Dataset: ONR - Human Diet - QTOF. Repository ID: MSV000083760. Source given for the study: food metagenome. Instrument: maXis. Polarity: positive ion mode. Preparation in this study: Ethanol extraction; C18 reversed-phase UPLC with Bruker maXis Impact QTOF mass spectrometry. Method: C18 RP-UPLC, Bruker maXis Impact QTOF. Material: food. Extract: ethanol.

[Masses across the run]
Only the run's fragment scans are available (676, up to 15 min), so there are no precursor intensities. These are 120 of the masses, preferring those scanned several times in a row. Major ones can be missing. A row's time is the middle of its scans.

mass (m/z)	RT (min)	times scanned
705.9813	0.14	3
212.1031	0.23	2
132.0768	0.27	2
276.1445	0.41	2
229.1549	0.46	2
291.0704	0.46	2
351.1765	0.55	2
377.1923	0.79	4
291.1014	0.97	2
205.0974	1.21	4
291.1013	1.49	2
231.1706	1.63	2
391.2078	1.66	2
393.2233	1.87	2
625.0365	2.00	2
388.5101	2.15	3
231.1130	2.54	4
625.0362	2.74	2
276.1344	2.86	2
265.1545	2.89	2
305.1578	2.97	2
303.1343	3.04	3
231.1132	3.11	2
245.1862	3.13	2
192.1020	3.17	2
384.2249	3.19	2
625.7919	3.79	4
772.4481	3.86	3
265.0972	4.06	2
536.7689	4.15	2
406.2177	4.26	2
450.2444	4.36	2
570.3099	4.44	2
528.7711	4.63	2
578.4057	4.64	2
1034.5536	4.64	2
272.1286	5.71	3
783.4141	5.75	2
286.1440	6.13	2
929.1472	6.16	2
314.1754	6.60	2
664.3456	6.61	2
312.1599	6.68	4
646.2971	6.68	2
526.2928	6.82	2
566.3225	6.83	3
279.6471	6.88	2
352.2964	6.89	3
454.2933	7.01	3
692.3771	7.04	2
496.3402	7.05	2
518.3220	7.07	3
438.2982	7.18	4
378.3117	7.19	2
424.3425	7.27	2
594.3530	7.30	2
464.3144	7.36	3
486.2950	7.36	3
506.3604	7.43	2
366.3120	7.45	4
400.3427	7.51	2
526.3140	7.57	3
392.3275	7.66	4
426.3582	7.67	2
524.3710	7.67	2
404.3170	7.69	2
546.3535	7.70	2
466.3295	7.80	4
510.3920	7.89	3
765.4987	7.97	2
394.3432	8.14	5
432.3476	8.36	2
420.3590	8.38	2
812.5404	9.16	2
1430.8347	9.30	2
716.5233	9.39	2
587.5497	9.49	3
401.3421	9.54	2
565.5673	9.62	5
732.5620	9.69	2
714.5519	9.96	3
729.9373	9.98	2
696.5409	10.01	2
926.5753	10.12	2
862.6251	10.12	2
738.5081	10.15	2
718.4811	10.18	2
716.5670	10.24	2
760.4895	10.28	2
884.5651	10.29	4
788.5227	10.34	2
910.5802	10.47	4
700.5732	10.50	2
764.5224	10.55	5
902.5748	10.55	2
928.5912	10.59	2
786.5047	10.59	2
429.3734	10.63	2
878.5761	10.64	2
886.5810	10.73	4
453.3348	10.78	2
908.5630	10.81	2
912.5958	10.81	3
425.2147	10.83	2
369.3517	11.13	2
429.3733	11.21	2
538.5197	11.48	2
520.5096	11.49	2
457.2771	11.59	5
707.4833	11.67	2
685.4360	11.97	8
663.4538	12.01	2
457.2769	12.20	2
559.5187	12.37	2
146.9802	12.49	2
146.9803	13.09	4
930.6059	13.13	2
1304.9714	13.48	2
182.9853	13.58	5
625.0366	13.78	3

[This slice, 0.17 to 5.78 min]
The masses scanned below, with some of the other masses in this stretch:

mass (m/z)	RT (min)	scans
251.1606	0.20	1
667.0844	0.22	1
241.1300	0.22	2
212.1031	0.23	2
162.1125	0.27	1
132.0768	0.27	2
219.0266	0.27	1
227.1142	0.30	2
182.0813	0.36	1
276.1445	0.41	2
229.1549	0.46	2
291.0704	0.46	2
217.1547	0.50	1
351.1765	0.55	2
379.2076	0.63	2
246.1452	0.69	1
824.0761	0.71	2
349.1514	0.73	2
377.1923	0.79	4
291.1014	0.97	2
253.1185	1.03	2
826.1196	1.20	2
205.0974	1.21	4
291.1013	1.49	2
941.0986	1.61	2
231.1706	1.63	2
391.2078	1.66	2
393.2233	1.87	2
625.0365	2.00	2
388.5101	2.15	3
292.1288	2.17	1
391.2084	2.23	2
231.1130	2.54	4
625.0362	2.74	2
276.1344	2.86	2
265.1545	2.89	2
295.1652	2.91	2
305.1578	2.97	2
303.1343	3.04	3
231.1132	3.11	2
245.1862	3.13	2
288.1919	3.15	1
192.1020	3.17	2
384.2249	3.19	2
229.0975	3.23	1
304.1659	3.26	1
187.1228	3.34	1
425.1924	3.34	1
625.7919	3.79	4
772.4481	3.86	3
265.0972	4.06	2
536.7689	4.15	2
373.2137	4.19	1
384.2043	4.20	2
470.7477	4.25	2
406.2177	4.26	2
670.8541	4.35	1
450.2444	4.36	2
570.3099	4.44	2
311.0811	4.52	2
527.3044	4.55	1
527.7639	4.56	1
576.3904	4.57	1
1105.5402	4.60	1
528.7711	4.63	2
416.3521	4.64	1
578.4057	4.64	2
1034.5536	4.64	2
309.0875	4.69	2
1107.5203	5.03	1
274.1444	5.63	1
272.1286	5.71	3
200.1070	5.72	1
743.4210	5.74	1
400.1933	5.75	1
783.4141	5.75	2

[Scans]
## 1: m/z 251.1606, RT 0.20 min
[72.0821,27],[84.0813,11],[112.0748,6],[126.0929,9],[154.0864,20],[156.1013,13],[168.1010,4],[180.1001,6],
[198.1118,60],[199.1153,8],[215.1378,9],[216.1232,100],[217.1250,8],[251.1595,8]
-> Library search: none. Candidate ion formulas, none certain: C10H23N2O5+, score 0.09. Neutral losses: H2O + NH3 to 216.1232. Low-mass fragments fit 84.0813 C5H10N+.

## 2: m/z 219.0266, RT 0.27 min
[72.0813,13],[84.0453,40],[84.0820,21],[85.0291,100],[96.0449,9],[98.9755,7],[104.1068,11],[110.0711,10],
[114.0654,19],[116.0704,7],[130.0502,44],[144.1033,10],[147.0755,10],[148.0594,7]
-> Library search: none. Formula: undetermined. Low-mass fragments fit 130.0502 C5H8NO3+, 110.0711 C5H8N3+.

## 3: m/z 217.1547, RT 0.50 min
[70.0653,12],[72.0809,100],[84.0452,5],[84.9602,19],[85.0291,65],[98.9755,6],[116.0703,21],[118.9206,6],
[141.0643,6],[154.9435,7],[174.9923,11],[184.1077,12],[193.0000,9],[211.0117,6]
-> Likely formula C10H20N2O3 ([M+H]+, ion C10H21N2O3+). (p = 0.88).
Structure candidates for C10H20N2O3 [M+H]+, most likely first: Valylvaline, CC(C)C(N)C(=O)NC(C(=O)O)C(C)C, p=0.21 | 2-(2-aminopentanoylamino)-3-methylbutanoic acid, CCCC(N)C(=O)NC(C(=O)O)C(C)C, p=0.03 | not listed, p=0.76
Annotated peaks: 70.0653 C4H8N+ | 72.0809 C4H10N+ | 84.0452 C4H6NO+ | 85.0291 C4H5O2+ | 116.0703 C5H10NO2+

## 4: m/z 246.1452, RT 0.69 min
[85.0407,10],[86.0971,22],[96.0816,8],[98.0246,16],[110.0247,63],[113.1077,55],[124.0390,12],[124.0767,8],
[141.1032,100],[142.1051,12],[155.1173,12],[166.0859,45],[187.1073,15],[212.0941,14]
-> Tentatively Asn-Leu, CC(C)CC(NC(=O)C(N)CC(N)=O)C(=O)O or a related isomer (C10H19N3O4, [M+H]+). (p = 0.65).
Annotated peaks: 85.0407 C3H5N2O+ | 86.0971 C5H12N+ | 96.0816 C6H10N+ | 98.0246 C4H4NO2+ | 110.0247 C5H4NO2+ | 113.1077 C6H13N2+ | 124.0390 C6H6NO2+ | 124.0767 C7H10NO+ | 141.1032 C7H13N2O+ | 155.1173 C8H15N2O+ (C2H5NO3 lost) | 166.0859 C9H12NO2+ | 187.1073 C8H15N2O3+ (C2H5NO lost)

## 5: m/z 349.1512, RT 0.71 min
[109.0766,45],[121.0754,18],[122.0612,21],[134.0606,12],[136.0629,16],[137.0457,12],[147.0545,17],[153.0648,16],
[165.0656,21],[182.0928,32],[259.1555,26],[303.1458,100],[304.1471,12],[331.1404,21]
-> Likely formula C16H20N4O5 ([M+H]+, ion C16H21N4O5+). (p = 0.84).
Annotated peaks: 109.0766 C6H9N2+ | 121.0754 C7H9N2+ | 134.0606 C8H8NO+ | 136.0629 C7H8N2O+• | 137.0457 C5H5N4O+ | 147.0545 C8H7N2O+ | 165.0656 C8H9N2O2+ | 182.0928 C8H12N3O2+ | 259.1555 C14H19N4O+ (C2H2O4 lost) | 303.1458 C15H19N4O3+ (CH2O2 lost) | 331.1404 C16H19N4O4+ (H2O lost)

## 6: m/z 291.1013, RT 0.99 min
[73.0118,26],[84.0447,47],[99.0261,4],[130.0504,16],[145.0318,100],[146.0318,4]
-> Likely Glutamyl-S-allylcysteine, C=CCSCC(NC(=O)CCC(N)C(=O)O)C(=O)O (C11H18N2O5S, [M+H]+). (p = 0.83). Likely class: Carboxylic acids and derivatives.
Structure candidates for C11H18N2O5S [M+H]+, most likely first: Glutamyl-S-allylcysteine, C=CCSCC(NC(=O)CCC(N)C(=O)O)C(=O)O, p=0.83 | not listed, p=0.17
Annotated peaks: 84.0447 C4H6NO+ | 99.0261 C5H7S+ | 130.0504 C5H8NO3+ (piece *C(=O)CCC(N)C(=O)O) | 145.0318 C6H9O2S+ (piece *C(CSCC=C)C(=O)O)

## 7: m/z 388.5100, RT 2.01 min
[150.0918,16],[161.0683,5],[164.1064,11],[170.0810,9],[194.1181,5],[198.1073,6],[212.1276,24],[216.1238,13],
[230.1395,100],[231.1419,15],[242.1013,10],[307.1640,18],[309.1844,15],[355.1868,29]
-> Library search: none. Formula: undetermined. Low-mass fragments fit 170.0810 C8H12NO3+, 150.0918 C9H12NO+.

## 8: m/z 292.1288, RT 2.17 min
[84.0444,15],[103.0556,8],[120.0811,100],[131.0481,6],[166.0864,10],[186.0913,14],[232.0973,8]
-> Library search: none. Candidate ion formulas, none certain: C14H18N3O4+, score 0.25. Low-mass fragments fit 120.0811 C8H10N+, 84.0444 C4H6NO+. Commonly read as 120.0811 (phenylalanine immonium), 84.0444 (glutamate or glutamine fragment), though other structures fit.

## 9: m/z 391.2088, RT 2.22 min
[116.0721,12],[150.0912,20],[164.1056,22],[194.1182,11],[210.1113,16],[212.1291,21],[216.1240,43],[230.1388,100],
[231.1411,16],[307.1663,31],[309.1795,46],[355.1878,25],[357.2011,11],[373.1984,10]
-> Likely formula C17H30N2O8 ([M+H]+, ion C17H31N2O8+). (p = 0.90).
Structure candidates for C17H30N2O8 [M+H]+, most likely first: CC(C)CC(NCC(=O)C(O)C(O)C(O)CO)C(=O)N1CCCC1C(=O)O (in silico), p=0.17 | CCC(C)C(NCC(=O)C(O)C(O)C(O)CO)C(=O)N1CCCC1C(=O)O (in silico), p=0.03 | not listed, p=0.80
Annotated peaks: 150.0912 C9H12NO+ | 194.1182 C11H16NO2+ | 212.1291 C11H18NO3+ | 216.1240 C10H18NO4+ | 230.1388 C11H20NO4+ | 307.1663 C16H23N2O4+ | 355.1878 C17H27N2O6+ (2 H2O lost) | 373.1984 C17H29N2O7+ (H2O lost)

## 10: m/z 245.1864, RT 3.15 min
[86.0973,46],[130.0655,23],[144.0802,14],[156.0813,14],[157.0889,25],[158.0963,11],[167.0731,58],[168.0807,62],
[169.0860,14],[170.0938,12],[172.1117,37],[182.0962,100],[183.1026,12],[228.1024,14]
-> Likely formula C12H24N2O3 ([M+H]+, ion C12H25N2O3+). Some main peaks are unassigned, so the spectrum may be mixed.

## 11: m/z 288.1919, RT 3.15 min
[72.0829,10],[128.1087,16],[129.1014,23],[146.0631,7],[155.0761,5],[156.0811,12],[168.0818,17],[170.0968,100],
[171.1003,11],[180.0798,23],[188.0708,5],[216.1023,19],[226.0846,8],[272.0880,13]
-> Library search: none. Formula: undetermined.

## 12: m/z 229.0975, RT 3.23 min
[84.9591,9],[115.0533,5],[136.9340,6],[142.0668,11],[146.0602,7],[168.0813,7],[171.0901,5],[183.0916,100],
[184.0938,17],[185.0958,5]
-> Likely CC1=NC(C(=O)O)Cc2c1[nH]c1ccccc21 (C13H12N2O2, [M+H]+). (p = 0.71).
Structure candidates for C13H12N2O2 [M+H]+, most likely first: CC1=NC(C(=O)O)Cc2c1[nH]c1ccccc21, p=0.71 | not listed, p=0.29
Annotated peaks: 146.0602 C9H8NO+ (C4H5NO lost) | 168.0813 C12H10N+ (CH3NO2 lost) | 183.0916 C12H11N2+ (CH2O2 lost)

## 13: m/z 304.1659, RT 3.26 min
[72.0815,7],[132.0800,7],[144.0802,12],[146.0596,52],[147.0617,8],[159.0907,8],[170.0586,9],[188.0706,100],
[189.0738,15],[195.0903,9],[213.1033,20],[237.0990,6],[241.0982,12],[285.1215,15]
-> Tentatively Val-trp, CC(C)C(N)C(=O)NC(Cc1c[nH]c2ccccc12)C(=O)O or a related isomer (C16H21N3O3, [M+H]+). (p = 0.60).
Annotated peaks: 72.0815 C4H10N+ | 144.0802 C10H10N+ | 146.0596 C9H8NO+ | 188.0706 C11H10NO2+ | 213.1033 C13H13N2O+ (C3H9NO2 lost) | 241.0982 C14H13N2O2+

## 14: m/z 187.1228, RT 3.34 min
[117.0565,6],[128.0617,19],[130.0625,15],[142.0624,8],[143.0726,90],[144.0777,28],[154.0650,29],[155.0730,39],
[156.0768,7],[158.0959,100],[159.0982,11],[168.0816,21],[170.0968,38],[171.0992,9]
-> [M+H]+ of C12H14N2; best candidate, uncertain: Tetrahydroharman, CC1NCCc2c1[nH]c1ccccc21. (p = 0.63).
Structure candidates for C12H14N2 [M+H]+, most likely first: Tetrahydroharman, CC1NCCc2c1[nH]c1ccccc21, p=0.63 | 1-methyl-2,3,4,5-tetrahydro-1H-pyrido[4,3-b]indole, CC1NCCc2[nH]c3ccccc3c21, p=0.06 | not listed, p=0.31
Annotated peaks: 128.0617 C10H8+• | 143.0726 C10H9N+• | 155.0730 C11H9N+• | 158.0959 C11H12N+ (CH3N lost) | 170.0968 C12H12N+ (NH3 lost)

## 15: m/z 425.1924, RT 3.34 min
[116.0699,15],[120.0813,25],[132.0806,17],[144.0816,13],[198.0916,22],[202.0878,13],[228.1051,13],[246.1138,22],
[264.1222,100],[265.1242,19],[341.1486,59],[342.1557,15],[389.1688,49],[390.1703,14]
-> Likely formula C20H28N2O8 ([M+H]+, ion C20H29N2O8+).

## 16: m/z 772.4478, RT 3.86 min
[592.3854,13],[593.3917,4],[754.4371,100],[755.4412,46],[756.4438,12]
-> Likely formula C39H65NO14 ([M+H]+, ion C39H66NO14+). (p = 0.79).
Annotated peaks: 592.3854 C33H54NO8+ | 754.4371 C39H64NO13+ (H2O lost)

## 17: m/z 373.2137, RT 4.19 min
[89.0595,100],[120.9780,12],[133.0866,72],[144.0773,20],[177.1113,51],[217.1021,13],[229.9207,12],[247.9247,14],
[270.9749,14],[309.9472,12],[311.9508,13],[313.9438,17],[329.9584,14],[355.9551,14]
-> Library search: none. Formula: undetermined. Low-mass fragments fit 144.0773 C5H10N3O2+, 133.0866 C6H13O3+, 89.0595 C4H9O2+. Commonly read as 133.0866 (polyethylene glycol unit), 89.0595 (polyethylene glycol unit), though other structures fit.

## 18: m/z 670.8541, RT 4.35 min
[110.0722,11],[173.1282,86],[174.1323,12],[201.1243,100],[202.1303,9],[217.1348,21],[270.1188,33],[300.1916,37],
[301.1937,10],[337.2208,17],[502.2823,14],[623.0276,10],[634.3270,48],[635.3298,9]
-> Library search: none. Formula: undetermined. Low-mass fragments fit 173.1282 C8H17N2O2+.

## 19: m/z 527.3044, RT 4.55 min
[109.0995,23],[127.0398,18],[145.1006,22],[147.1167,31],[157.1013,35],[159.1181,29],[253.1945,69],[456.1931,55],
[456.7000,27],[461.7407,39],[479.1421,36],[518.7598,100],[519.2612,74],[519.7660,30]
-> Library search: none. Formula: undetermined. Low-mass fragments fit 157.1013 C12H13+, 147.1167 C11H15+.

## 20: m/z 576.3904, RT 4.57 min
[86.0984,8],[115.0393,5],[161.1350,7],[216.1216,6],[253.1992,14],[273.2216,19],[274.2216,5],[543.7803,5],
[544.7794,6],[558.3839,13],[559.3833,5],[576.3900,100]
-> Ion formula C33H54NO7+; adduct and structure open. A better scan would help confirm this.

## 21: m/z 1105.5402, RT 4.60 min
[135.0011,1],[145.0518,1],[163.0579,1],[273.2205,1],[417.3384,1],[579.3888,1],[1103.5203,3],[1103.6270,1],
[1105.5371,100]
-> Best ion formula, uncertain: C51H86NaO24+. A better scan would help confirm this.

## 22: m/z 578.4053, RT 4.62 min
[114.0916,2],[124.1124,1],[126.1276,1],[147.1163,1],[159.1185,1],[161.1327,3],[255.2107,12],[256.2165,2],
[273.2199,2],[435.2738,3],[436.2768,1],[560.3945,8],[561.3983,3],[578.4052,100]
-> [M+H]+ of C33H55NO7; probably CC1CCC2(NC1)OC1CC3C4CCC5CC(OC6OC(CO)C(O)C(O)C6O)CCC5(C)C4CCC3(C)C1C2C or a near isomer. (p = 0.71).
Annotated peaks: 114.0916 C6H12NO+ | 124.1124 C8H14N+ | 126.1276 C8H16N+ | 147.1163 C11H15+ | 161.1327 C12H17+ | 255.2107 C19H27+ | 435.2738 C25H39O6+ | 560.3945 C33H54NO6+ (H2O lost) | 578.4052 C33H56NO7+ (precursor)

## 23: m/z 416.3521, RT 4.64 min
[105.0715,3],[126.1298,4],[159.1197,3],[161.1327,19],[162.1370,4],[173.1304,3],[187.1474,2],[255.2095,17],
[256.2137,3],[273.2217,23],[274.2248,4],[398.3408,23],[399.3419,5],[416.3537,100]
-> Ion formula C27H46NO2+; adduct and structure open. Possibly formed in the source.

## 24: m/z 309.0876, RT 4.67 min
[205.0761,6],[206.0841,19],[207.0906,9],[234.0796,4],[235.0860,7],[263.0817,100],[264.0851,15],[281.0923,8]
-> Likely Flazin, O=C(O)c1cc2c([nH]c3ccccc32)c(-c2ccc(CO)o2)n1 (C17H12N2O4, [M+H]+). (p = 0.81).
Structure candidates for C17H12N2O4 [M+H]+, most likely first: Flazin, O=C(O)c1cc2c([nH]c3ccccc32)c(-c2ccc(CO)o2)n1, p=0.81 | not listed, p=0.19
Annotated peaks: 205.0761 C14H9N2+ | 206.0841 C14H10N2+• | 235.0860 C15H11N2O+ (C2H2O3 lost) | 263.0817 C16H11N2O2+ (CH2O2 lost) | 281.0923 C16H13N2O3+ (CO lost)

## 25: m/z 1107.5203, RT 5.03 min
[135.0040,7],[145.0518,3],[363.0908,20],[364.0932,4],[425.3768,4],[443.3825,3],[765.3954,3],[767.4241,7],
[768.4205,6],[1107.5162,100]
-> Tentatively Capsianoside ii, C=CC(C)(CCC=C(C)CCC=C(C)CCC=C(C)COC1OC(C)C(O)C(OC2OC(COC3OC(C)C(O)C(O)C3O)C(O)C(O)C2O)C1O)OC1OC(CO)C(O)C(O)C1OC1OC(CO)C(O)C(O)C1O or a related isomer (C50H84O25, [M+Na]+). A better scan would help confirm this. (p = 0.58).
Annotated peaks: 363.0908 C12H20NaO11+ | 425.3768 C28H50NaO+ | 767.4241 C40H63O14+ | 1107.5162 C50H84NaO25+ (precursor)

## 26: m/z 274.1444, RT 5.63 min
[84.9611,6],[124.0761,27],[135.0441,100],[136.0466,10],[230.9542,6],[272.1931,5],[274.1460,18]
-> Likely Piperamide-C5:1, O=C(C=CCCc1ccc2c(c1)OCO2)N1CCCC1 (C16H19NO3, [M+H]+). (p = 0.70). Likely class: Benzodioxoles.
Structure candidates for C16H19NO3 [M+H]+, most likely first: Piperamide-C5:1, O=C(C=CCCc1ccc2c(c1)OCO2)N1CCCC1, p=0.70 | not listed, p=0.30
Annotated peaks: 124.0761 C7H10NO+ (piece *C=CC(=O)N1CCCC1) | 135.0441 C8H7O2+ methylenedioxybenzyl or methoxybenzoyl | 274.1460 C16H20NO3+ (precursor)

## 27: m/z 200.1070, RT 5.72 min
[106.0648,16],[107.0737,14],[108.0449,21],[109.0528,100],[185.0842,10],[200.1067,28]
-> Tentatively 3-(4-methylanilino)phenol, Cc1ccc(Nc2cccc(O)c2)cc1 or a related isomer (C13H13NO, [M+H]+). (p = 0.51). Likely class: Benzene and substituted derivatives.
Annotated peaks: 106.0648 C7H8N+ (C6H6O lost) | 107.0737 C7H9N+• | 108.0449 C6H6NO+ (C7H8 lost) | 109.0528 C6H7NO+• | 185.0842 C12H11NO+• | 200.1067 C13H14NO+ (precursor)

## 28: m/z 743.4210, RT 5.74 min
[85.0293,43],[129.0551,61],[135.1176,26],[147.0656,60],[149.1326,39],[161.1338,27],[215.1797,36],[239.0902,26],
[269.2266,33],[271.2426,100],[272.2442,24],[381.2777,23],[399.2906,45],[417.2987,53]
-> Likely formula C38H62O14 ([M+H]+, ion C38H63O14+). (p = 0.77). Likely class: Prenol lipids.
Annotated peaks: 85.0293 C4H5O2+ | 129.0551 C6H9O3+ | 135.1176 C10H15+ | 147.0656 C6H11O4+ | 149.1326 C11H17+ | 215.1797 C16H23+ | 269.2266 C20H29+ | 271.2426 C20H31+ | 399.2906 C26H39O3+

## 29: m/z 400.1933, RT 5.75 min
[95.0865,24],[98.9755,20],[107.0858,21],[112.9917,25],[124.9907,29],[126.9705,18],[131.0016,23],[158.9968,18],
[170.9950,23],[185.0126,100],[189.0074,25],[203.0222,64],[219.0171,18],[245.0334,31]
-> Reads as metal adduct ion. (p = 0.52)

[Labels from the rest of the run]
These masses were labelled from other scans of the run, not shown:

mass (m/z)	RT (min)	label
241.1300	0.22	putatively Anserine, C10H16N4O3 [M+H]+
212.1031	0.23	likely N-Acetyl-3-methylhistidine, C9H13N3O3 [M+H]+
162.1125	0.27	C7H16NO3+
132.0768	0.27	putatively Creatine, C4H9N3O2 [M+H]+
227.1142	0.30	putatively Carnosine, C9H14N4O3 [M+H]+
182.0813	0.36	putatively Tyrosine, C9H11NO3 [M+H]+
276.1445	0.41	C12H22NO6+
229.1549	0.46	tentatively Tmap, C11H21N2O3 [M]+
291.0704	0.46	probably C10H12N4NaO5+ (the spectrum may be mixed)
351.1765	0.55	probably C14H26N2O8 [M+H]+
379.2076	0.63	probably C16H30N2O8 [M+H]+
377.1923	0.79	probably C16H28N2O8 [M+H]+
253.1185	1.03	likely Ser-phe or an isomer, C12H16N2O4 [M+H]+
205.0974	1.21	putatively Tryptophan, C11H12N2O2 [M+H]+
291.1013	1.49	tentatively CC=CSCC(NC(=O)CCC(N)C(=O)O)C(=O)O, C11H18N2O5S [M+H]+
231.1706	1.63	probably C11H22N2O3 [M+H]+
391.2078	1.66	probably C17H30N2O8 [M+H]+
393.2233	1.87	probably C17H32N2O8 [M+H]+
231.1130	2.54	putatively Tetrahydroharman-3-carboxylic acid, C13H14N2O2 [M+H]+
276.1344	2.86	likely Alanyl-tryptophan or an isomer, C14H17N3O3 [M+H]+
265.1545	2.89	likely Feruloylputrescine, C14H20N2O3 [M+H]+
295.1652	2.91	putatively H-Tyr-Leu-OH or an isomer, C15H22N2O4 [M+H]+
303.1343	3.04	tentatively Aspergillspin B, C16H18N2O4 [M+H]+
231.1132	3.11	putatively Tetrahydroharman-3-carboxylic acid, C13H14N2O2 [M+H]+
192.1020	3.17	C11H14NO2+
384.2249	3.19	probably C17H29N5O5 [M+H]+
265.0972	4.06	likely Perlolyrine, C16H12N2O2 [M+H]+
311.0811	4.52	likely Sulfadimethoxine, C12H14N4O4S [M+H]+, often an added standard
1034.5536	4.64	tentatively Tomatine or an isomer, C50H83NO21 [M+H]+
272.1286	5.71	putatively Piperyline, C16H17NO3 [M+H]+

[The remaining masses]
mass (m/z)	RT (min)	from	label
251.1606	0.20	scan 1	unlabelled
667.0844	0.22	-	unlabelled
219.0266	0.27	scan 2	unlabelled
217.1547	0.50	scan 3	probably C10H20N2O3 [M+H]+
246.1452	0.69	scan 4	tentatively Asn-Leu or an isomer, C10H19N3O4 [M+H]+
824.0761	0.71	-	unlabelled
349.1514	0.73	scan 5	probably C16H20N4O5 [M+H]+
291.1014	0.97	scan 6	likely Glutamyl-S-allylcysteine, C11H18N2O5S [M+H]+
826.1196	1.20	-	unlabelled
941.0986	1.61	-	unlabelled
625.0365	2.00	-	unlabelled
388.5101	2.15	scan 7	unlabelled
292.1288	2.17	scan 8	unlabelled
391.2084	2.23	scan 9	probably C17H30N2O8 [M+H]+
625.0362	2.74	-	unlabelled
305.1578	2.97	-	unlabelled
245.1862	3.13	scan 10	probably C12H24N2O3 [M+H]+ (the spectrum may be mixed)
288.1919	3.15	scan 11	unlabelled
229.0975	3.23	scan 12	likely CC1=NC(C(=O)O)Cc2c1[nH]c1ccccc21, C13H12N2O2 [M+H]+
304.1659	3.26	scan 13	tentatively Val-trp or an isomer, C16H21N3O3 [M+H]+
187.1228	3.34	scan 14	tentatively Tetrahydroharman, C12H14N2 [M+H]+
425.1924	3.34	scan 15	probably C20H28N2O8 [M+H]+
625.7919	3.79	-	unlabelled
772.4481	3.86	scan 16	probably C39H65NO14 [M+H]+
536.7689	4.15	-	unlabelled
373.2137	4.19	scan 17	unlabelled
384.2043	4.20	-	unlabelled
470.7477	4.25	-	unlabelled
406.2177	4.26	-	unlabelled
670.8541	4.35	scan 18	unlabelled
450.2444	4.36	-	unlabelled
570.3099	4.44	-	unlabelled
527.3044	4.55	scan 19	unlabelled
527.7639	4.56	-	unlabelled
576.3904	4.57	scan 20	probably C33H54NO7+
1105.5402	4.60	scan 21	tentatively C51H86NaO24+
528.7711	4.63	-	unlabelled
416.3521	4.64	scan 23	probably C27H46NO2+
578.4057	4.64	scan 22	likely CC1CCC2(NC1)OC1CC3C4CCC5CC(OC6OC(CO)C(O)C(O)C6O)CCC5(C)C4CCC3(C)C1C2C or an isomer, C33H55NO7 [M+H]+
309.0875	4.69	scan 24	likely Flazin, C17H12N2O4 [M+H]+
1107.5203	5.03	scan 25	tentatively Capsianoside ii or an isomer, C50H84O25 [M+Na]+
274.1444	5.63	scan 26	likely Piperamide-C5:1, C16H19NO3 [M+H]+
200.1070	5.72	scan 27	tentatively 3-(4-methylanilino)phenol or an isomer, C13H13NO [M+H]+
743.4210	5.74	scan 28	probably C38H62O14 [M+H]+
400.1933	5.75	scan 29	probably a metal adduct ion
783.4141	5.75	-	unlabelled